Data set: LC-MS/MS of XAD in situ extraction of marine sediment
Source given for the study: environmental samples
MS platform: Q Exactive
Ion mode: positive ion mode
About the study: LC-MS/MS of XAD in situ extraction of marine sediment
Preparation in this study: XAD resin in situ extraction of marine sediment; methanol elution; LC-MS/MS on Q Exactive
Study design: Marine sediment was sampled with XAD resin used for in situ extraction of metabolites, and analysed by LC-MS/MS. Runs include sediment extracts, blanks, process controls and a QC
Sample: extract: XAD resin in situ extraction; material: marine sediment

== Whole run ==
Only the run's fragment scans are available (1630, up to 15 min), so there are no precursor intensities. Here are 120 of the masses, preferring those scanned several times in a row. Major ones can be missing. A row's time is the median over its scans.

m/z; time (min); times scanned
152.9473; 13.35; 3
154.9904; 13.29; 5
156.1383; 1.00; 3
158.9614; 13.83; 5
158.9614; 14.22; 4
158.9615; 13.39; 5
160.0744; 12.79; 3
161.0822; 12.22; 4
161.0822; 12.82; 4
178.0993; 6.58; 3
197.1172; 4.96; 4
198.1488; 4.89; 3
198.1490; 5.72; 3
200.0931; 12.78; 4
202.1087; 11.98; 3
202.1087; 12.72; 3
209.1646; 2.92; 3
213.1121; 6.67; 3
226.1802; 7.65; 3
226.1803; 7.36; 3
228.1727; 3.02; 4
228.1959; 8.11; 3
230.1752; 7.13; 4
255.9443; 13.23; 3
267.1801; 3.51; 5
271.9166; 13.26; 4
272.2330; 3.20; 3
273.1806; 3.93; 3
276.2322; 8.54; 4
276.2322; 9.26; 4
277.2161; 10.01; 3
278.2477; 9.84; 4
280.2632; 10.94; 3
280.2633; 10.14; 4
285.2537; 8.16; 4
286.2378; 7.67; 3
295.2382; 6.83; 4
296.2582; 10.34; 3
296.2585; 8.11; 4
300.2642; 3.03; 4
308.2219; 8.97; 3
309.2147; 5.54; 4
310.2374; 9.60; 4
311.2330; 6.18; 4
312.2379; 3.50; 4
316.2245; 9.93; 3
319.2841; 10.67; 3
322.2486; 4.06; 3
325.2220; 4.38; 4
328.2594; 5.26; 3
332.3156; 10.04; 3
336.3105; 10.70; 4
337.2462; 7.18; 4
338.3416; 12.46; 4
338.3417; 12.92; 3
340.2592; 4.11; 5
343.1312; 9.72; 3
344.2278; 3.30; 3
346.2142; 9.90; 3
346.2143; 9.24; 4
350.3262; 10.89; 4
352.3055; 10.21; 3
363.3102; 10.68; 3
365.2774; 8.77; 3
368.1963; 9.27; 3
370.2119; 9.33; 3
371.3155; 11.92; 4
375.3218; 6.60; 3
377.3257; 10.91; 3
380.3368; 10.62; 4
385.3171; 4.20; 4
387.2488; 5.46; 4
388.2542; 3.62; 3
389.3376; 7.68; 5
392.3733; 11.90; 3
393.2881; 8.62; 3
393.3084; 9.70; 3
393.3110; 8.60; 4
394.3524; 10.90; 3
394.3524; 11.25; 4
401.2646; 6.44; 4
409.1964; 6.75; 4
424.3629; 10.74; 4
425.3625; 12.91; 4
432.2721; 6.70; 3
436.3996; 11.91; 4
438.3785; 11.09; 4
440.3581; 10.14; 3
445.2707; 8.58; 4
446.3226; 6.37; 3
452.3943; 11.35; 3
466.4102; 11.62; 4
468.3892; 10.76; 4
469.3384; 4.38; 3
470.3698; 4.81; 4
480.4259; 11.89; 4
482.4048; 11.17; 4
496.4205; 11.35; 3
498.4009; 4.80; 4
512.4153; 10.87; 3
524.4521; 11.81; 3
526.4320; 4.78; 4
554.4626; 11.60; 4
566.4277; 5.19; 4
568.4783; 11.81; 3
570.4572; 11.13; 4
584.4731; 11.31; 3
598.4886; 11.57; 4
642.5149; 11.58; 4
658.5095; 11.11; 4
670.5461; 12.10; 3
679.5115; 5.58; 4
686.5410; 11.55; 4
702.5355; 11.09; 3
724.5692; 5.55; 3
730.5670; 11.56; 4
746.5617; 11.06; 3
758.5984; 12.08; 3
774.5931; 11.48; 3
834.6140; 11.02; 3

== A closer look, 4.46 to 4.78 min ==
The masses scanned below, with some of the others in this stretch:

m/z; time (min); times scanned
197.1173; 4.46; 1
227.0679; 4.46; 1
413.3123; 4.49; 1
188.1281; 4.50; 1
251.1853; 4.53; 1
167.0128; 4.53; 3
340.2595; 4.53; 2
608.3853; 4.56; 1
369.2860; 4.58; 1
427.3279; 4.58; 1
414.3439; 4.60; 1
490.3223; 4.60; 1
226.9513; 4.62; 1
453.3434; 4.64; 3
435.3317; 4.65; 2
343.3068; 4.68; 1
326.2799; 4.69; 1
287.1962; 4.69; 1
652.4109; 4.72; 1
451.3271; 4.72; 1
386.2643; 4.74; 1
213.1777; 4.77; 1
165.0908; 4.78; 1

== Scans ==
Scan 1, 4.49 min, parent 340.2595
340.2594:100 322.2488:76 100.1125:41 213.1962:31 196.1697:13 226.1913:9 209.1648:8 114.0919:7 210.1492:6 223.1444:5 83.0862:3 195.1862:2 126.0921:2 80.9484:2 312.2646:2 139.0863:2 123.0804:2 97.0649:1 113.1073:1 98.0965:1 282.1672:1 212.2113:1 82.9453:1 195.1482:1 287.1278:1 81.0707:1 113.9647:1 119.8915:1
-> Ion C18H34N3O3+, likely [M+H]+ of C18H33N3O3; structure open. Estimated probability 0.91.
Peak formulas, by exact mass:
  100.1125 C6H14N+
  114.0919 C6H12NO+
  196.1697 C12H22NO+
  209.1648 C12H21N2O+
  210.1492 C12H20NO2+
  213.1962 C12H25N2O+
  223.1444 C12H19N2O2+
  226.1913 C12H24N3O+
  322.2488 C18H32N3O2+
  340.2594 C18H34N3O3+ precursor
Ranked candidates for C18H33N3O3 [M+H]+:
  O=C1CCCCCNC(=O)CCCCC(=O)NCCCCCCN1 (in silico) 17%
  O=C1CCCCCNC(=O)CCCCCNC(=O)CCCCCN1 12%
  other 71%

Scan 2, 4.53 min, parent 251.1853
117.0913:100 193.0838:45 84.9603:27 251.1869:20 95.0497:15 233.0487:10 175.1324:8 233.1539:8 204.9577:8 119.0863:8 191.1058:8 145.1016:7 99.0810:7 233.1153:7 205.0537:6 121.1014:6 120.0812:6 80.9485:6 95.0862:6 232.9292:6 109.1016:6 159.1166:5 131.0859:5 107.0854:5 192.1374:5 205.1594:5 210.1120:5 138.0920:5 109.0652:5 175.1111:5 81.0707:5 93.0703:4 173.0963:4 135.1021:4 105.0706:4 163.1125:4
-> Ion formula probably C12H27O5+. This spectrum alone may not be enough to confirm it. Estimated probability 0.71.
Peak formulas, by exact mass:
  81.0707 C6H9+
  93.0703 C7H9+
  95.0497 C6H7O+
  95.0862 C7H11+
  99.0810 C6H11O+
  107.0854 C8H11+
  109.0652 C7H9O+
  109.1016 C8H13+
  117.0913 C6H13O2+
  119.0863 C9H11+
  121.1014 C9H13+
  131.0859 C10H11+
  135.1021 C6H15O3+
  175.1324 C9H19O3+
  251.1869 C12H27O5+ precursor
Ranked candidates for C12H26O5 [M+H]+:
  Tetrapropylene glycol, CC(O)COC(C)COC(C)COC(C)CO 8%
  3-[3-[3-(3-hydroxypropoxy)propoxy]propoxy]propan-1-ol, OCCCOCCCOCCCOCCCO 4%
  CC(O)COC(C)COCC(C)OCC(C)O 3%
  other 85%

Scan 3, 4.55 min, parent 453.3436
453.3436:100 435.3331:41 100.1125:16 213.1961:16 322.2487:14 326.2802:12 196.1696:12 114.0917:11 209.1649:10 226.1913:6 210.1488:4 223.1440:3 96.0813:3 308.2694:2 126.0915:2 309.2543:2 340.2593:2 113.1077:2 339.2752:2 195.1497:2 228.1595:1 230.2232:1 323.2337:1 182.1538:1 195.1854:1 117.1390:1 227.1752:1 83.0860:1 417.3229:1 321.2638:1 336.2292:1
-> Ion C24H45N4O4+, likely [M+H]+ of C24H44N4O4; structure open. Estimated probability 0.99. Class: Lactams.
Peak formulas, by exact mass:
  96.0813 C6H10N+
  100.1125 C6H14N+
  113.1077 C6H13N2+
  114.0917 C6H12NO+
  126.0915 C7H12NO+
  196.1696 C12H22NO+
  209.1649 C12H21N2O+
  210.1488 C12H20NO2+
  213.1961 C12H25N2O+
  223.1440 C12H19N2O2+
  226.1913 C12H24N3O+
  308.2694 C18H34N3O+
  309.2543 C18H33N2O2+
  322.2487 C18H32N3O2+
  326.2802 C18H36N3O2+
  339.2752 C18H35N4O2+
  340.2593 C18H34N3O3+
  435.3331 C24H43N4O3+
  453.3436 C24H45N4O4+ precursor
Ranked candidates for C24H44N4O4 [M+H]+:
  O=C1CCCCCNC(=O)CCCCCNC(=O)CCCCC(=O)NCCCCCCN1 (in silico) 9%
  O=C1CCCCC(=O)NCCCCCCNC(=O)CCCCC(=O)NCCCCCCN1 8%
  O=C1CCCCCNC(=O)CCCCCNC(=O)CCCCCNC(=O)CCCCCN1 6%
  other 77%

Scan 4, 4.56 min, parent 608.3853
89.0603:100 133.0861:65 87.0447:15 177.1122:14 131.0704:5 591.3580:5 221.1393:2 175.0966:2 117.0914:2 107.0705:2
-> [M+NH4]+ of C26H54O14. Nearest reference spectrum HO-PEG13-OH, OCCOCCOCCOCCOCCOCCOCCOCCOCCOCCOCCOCCOCCO; the fit is partial, so an isomer is as likely.
Peak formulas, by exact mass:
  87.0447 C4H7O2+
  89.0603 C4H9O2+
  117.0914 C6H13O2+
  133.0861 C6H13O3+
  177.1122 C8H17O4+
  221.1393 C10H21O5+

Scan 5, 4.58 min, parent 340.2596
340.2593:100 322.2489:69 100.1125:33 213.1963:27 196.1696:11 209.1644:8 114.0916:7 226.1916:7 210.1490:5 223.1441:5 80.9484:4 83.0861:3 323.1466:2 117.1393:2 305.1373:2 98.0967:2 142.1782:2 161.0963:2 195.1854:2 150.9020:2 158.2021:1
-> Ion C18H34N3O3+, likely [M+H]+ of C18H33N3O3; structure open. Estimated probability 0.91.
Peak formulas, by exact mass:
  83.0861 C6H11+
  100.1125 C6H14N+
  114.0916 C6H12NO+
  196.1696 C12H22NO+
  209.1644 C12H21N2O+
  210.1490 C12H20NO2+
  213.1963 C12H25N2O+
  223.1441 C12H19N2O2+
  226.1916 C12H24N3O+
  322.2489 C18H32N3O2+
  340.2593 C18H34N3O3+ precursor
Ranked candidates for C18H33N3O3 [M+H]+:
  O=C1CCCCCNC(=O)CCCCC(=O)NCCCCCCN1 (in silico) 17%
  O=C1CCCCCNC(=O)CCCCCNC(=O)CCCCCN1 12%
  other 71%

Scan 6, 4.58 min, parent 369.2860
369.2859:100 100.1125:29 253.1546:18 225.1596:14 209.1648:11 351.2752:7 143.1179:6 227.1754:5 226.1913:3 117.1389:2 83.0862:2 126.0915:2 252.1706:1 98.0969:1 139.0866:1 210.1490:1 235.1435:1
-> Formula only (level 4): ion C19H37N4O3+; adduct uncertain.
Peak formulas, by exact mass:
  83.0862 C6H11+
  100.1125 C6H14N+
  117.1389 C6H17N2+
  126.0915 C7H12NO+
  143.1179 C7H15N2O+
  209.1648 C12H21N2O+
  225.1596 C12H21N2O2+
  226.1913 C12H24N3O+
  227.1754 C12H23N2O2+
  252.1706 C13H22N3O2+
  253.1546 C13H21N2O3+
  351.2752 C19H35N4O2+
  369.2859 C19H37N4O3+ precursor

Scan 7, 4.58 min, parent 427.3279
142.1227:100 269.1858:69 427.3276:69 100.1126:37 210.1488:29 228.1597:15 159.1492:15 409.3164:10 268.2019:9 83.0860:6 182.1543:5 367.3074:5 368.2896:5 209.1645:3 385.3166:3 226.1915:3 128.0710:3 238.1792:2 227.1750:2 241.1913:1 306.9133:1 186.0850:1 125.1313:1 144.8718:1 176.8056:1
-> Ion C22H43N4O4+, likely [M+H]+ of C22H42N4O4; structure open. Estimated probability 0.99.
Peak formulas, by exact mass:
  83.0860 C6H11+
  100.1126 C6H14N+
  142.1227 C8H16NO+
  159.1492 C8H19N2O+
  182.1543 C11H20NO+
  210.1488 C12H20NO2+
  228.1597 C12H22NO3+
  268.2019 C14H26N3O2+
  269.1858 C14H25N2O3+
  367.3074 C20H39N4O2+
  427.3276 C22H43N4O4+ precursor
Ranked candidates for C22H42N4O4 [M+H]+:
  CC(=O)NCCCCCCNC(=O)CCCCC(=O)NCCCCCCNC(C)=O (in silico) 15%
  other 85%

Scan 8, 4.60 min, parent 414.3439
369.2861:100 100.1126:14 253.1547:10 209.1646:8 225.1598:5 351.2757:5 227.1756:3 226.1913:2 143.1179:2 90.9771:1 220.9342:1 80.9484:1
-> Mass differences fit C2H7N to 369.2861. Small ions: 100.1126 C6H14N+. No formula scored well. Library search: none.

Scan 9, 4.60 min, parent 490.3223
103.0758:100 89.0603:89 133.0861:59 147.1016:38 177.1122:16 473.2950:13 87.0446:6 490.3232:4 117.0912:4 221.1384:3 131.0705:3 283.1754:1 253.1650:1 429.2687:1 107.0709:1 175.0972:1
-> Likely COCCOCCOCCOCCOCCOCCOCCOCCOCCOCCO (C21H44O11, [M+NH4]+). Estimated probability 0.75. Class: Organooxygen compounds.
Peak formulas, by exact mass:
  87.0446 C4H7O2+
  89.0603 C4H9O2+
  103.0758 C5H11O2+
  133.0861 C6H13O3+
  147.1016 C7H15O3+
  177.1122 C8H17O4+
  490.3232 C21H48NO11+ precursor
Ranked candidates for C21H44O11 [M+NH4]+:
  COCCOCCOCCOCCOCCOCCOCCOCCOCCOCCO 75%
  other 25%

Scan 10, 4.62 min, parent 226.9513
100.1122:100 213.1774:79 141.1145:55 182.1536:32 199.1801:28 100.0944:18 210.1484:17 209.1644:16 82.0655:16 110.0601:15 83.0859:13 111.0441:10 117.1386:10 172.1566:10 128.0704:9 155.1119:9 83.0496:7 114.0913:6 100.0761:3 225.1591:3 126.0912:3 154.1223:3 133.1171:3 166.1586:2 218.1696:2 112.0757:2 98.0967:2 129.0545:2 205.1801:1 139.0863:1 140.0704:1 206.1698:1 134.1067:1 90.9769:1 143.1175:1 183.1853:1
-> No formula scored well. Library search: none.

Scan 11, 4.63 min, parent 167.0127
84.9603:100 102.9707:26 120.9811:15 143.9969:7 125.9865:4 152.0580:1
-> Likely inorganic or metal-containing ion. Estimated probability 0.80.

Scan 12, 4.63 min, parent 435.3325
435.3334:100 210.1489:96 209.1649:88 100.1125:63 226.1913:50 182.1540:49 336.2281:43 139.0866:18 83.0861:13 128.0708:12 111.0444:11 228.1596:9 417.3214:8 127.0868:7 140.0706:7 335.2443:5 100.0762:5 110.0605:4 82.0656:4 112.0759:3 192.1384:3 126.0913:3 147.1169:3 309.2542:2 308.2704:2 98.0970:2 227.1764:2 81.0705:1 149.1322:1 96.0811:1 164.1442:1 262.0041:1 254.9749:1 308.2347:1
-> Ion C24H43N4O3+, likely [M+H]+ of C24H42N4O3; structure open. Estimated probability 0.74.
Peak formulas, by exact mass:
  83.0861 C6H11+
  100.0762 C5H10NO+
  100.1125 C6H14N+
  111.0444 C6H7O2+
  127.0868 C6H11N2O+
  128.0708 C6H10NO2+
  139.0866 C7H11N2O+
  140.0706 C7H10NO2+
  182.1540 C11H20NO+
  209.1649 C12H21N2O+
  210.1489 C12H20NO2+
  226.1913 C12H24N3O+
  228.1596 C12H22NO3+
  335.2443 C18H31N4O2+
  336.2281 C18H30N3O3+
  435.3334 C24H43N4O3+ precursor

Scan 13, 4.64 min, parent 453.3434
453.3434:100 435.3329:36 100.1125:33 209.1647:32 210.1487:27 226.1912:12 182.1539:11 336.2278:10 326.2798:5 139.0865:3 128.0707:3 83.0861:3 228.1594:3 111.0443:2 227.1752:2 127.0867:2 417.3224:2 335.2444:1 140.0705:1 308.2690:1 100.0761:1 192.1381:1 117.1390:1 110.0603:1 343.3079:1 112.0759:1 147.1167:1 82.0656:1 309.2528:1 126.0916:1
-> Ion formula C24H45N4O4+; adduct and structure open. Estimated probability 1.00. Class: Lactams.
Peak formulas, by exact mass:
  83.0861 C6H11+
  100.1125 C6H14N+
  111.0443 C6H7O2+
  127.0867 C6H11N2O+
  128.0707 C6H10NO2+
  139.0865 C7H11N2O+
  182.1539 C11H20NO+
  209.1647 C12H21N2O+
  210.1487 C12H20NO2+
  226.1912 C12H24N3O+
  227.1752 C12H23N2O2+
  228.1594 C12H22NO3+
  336.2278 C18H30N3O3+
  417.3224 C24H41N4O2+
  435.3329 C24H43N4O3+
  453.3434 C24H45N4O4+ precursor

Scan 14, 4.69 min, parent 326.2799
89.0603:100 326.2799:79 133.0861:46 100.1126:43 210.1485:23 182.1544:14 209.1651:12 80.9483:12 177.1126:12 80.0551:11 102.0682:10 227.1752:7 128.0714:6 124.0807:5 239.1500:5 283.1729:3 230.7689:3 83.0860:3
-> Small ions: 128.0714 C6H10NO2+, 100.1126 C6H14N+, 89.0603 C4H9O2+. No formula scored well. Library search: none.

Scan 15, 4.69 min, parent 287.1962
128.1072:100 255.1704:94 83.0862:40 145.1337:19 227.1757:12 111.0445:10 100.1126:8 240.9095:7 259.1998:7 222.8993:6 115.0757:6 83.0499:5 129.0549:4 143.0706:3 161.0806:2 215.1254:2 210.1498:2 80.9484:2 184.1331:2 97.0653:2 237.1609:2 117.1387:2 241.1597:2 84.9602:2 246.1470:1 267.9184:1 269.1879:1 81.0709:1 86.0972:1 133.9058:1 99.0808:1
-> Ion formula C14H27N2O4+; adduct and structure open. Estimated probability 1.00.
Peak formulas, by exact mass:
  83.0499 C5H7O+
  83.0862 C6H11+
  100.1126 C6H14N+
  111.0445 C6H7O2+
  115.0757 C6H11O2+
  128.1072 C7H14NO+
  145.1337 C7H17N2O+
  227.1757 C12H23N2O2+
  255.1704 C13H23N2O3+

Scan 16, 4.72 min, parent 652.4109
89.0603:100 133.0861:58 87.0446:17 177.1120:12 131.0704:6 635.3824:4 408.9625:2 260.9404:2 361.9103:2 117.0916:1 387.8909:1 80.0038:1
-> [M+NH4]+ of C28H58O15. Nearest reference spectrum HO-PEG14-OH, OCCOCCOCCOCCOCCOCCOCCOCCOCCOCCOCCOCCOCCOCCO; the fit is partial, so an isomer is as likely.
Peak formulas, by exact mass:
  87.0446 C4H7O2+
  89.0603 C4H9O2+
  117.0916 C6H13O2+
  131.0704 C6H11O3+
  133.0861 C6H13O3+
  177.1120 C8H17O4+

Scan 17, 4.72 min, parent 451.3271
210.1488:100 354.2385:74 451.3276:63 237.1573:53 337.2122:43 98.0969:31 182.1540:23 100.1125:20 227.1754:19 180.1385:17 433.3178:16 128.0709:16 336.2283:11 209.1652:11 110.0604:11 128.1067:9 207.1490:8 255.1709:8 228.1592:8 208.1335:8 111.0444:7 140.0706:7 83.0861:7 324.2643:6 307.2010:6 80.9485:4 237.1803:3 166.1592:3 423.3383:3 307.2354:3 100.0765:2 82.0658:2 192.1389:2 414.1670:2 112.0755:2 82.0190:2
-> Ion formula C24H43N4O4+; adduct and structure open. Estimated probability 0.98. Class: Lactams.
Peak formulas, by exact mass:
  83.0861 C6H11+
  98.0969 C6H12N+
  100.1125 C6H14N+
  110.0604 C6H8NO+
  111.0444 C6H7O2+
  128.0709 C6H10NO2+
  128.1067 C7H14NO+
  140.0706 C7H10NO2+
  180.1385 C11H18NO+
  182.1540 C11H20NO+
  207.1490 C12H19N2O+
  208.1335 C12H18NO2+
  209.1652 C12H21N2O+
  210.1488 C12H20NO2+
  227.1754 C12H23N2O2+
  228.1592 C12H22NO3+
  237.1573 C8H21N4O4+
  255.1709 C13H23N2O3+
  324.2643 C18H34N3O2+
  336.2283 C18H30N3O3+
  337.2122 C18H29N2O4+
  354.2385 C18H32N3O4+
  433.3178 C24H41N4O3+
  451.3276 C24H43N4O4+ precursor

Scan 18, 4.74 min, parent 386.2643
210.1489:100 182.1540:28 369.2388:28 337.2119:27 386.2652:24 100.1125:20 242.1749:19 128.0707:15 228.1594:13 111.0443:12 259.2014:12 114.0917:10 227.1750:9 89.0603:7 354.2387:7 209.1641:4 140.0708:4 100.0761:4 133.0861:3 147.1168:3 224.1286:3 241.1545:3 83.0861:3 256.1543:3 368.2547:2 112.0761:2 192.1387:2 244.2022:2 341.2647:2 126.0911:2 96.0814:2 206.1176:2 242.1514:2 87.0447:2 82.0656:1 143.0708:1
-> Ion C19H36N3O5+, likely [M+H]+ of C19H35N3O5; structure open. Estimated probability 0.92.
Peak formulas, by exact mass:
  100.0761 C5H10NO+
  100.1125 C6H14N+
  111.0443 C6H7O2+
  114.0917 C6H12NO+
  128.0707 C6H10NO2+
  140.0708 C7H10NO2+
  182.1540 C11H20NO+
  210.1489 C12H20NO2+
  227.1750 C12H23N2O2+
  228.1594 C12H22NO3+
  242.1749 C13H24NO3+
  259.2014 C13H27N2O3+
  337.2119 C18H29N2O4+
  354.2387 C18H32N3O4+
  369.2388 C19H33N2O5+
  386.2652 C19H36N3O5+ precursor

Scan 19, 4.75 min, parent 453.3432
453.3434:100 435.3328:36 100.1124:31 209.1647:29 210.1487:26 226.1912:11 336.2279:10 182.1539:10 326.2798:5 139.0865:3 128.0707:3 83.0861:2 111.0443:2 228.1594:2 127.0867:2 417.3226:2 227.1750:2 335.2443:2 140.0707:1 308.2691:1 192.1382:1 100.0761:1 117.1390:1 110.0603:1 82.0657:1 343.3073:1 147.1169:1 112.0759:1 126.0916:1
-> Ion formula C24H45N4O4+; adduct and structure open. Estimated probability 1.00. Class: Lactams.
Peak formulas, by exact mass:
  83.0861 C6H11+
  100.1124 C6H14N+
  111.0443 C6H7O2+
  127.0867 C6H11N2O+
  128.0707 C6H10NO2+
  139.0865 C7H11N2O+
  140.0707 C7H10NO2+
  182.1539 C11H20NO+
  209.1647 C12H21N2O+
  210.1487 C12H20NO2+
  226.1912 C12H24N3O+
  227.1750 C12H23N2O2+
  228.1594 C12H22NO3+
  335.2443 C18H31N4O2+
  336.2279 C18H30N3O3+
  417.3226 C24H41N4O2+
  435.3328 C24H43N4O3+
  453.3434 C24H45N4O4+ precursor

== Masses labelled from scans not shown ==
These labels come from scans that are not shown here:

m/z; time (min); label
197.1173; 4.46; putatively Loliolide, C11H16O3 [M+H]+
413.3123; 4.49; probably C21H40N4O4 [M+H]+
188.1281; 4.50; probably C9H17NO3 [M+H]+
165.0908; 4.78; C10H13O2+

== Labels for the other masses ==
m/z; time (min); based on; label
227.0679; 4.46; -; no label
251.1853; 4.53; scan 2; tentatively C12H27O5+
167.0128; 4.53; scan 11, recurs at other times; probably an inorganic or metal-containing ion (perhaps background, or a peak's tail)
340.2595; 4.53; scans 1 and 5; probably C18H33N3O3 [M+H]+
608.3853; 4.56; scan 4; tentatively HO-PEG13-OH or an isomer, C26H54O14 [M+NH4]+, usually a lab contaminant
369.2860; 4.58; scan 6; C19H37N4O3+
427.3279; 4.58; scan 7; probably C22H42N4O4 [M+H]+
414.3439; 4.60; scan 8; no label
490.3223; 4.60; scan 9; likely COCCOCCOCCOCCOCCOCCOCCOCCOCCOCCO, C21H44O11 [M+NH4]+, usually a lab contaminant
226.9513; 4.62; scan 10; no label
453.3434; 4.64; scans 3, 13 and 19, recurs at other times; probably C24H44N4O4 [M+H]+ (perhaps background, or a peak's tail)
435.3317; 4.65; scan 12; probably C24H42N4O3 [M+H]+
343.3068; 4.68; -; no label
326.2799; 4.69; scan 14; no label
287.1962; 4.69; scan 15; C14H27N2O4+
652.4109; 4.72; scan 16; tentatively HO-PEG14-OH or an isomer, C28H58O15 [M+NH4]+, usually a lab contaminant
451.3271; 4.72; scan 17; C24H43N4O4+
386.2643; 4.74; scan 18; probably C19H35N3O5 [M+H]+
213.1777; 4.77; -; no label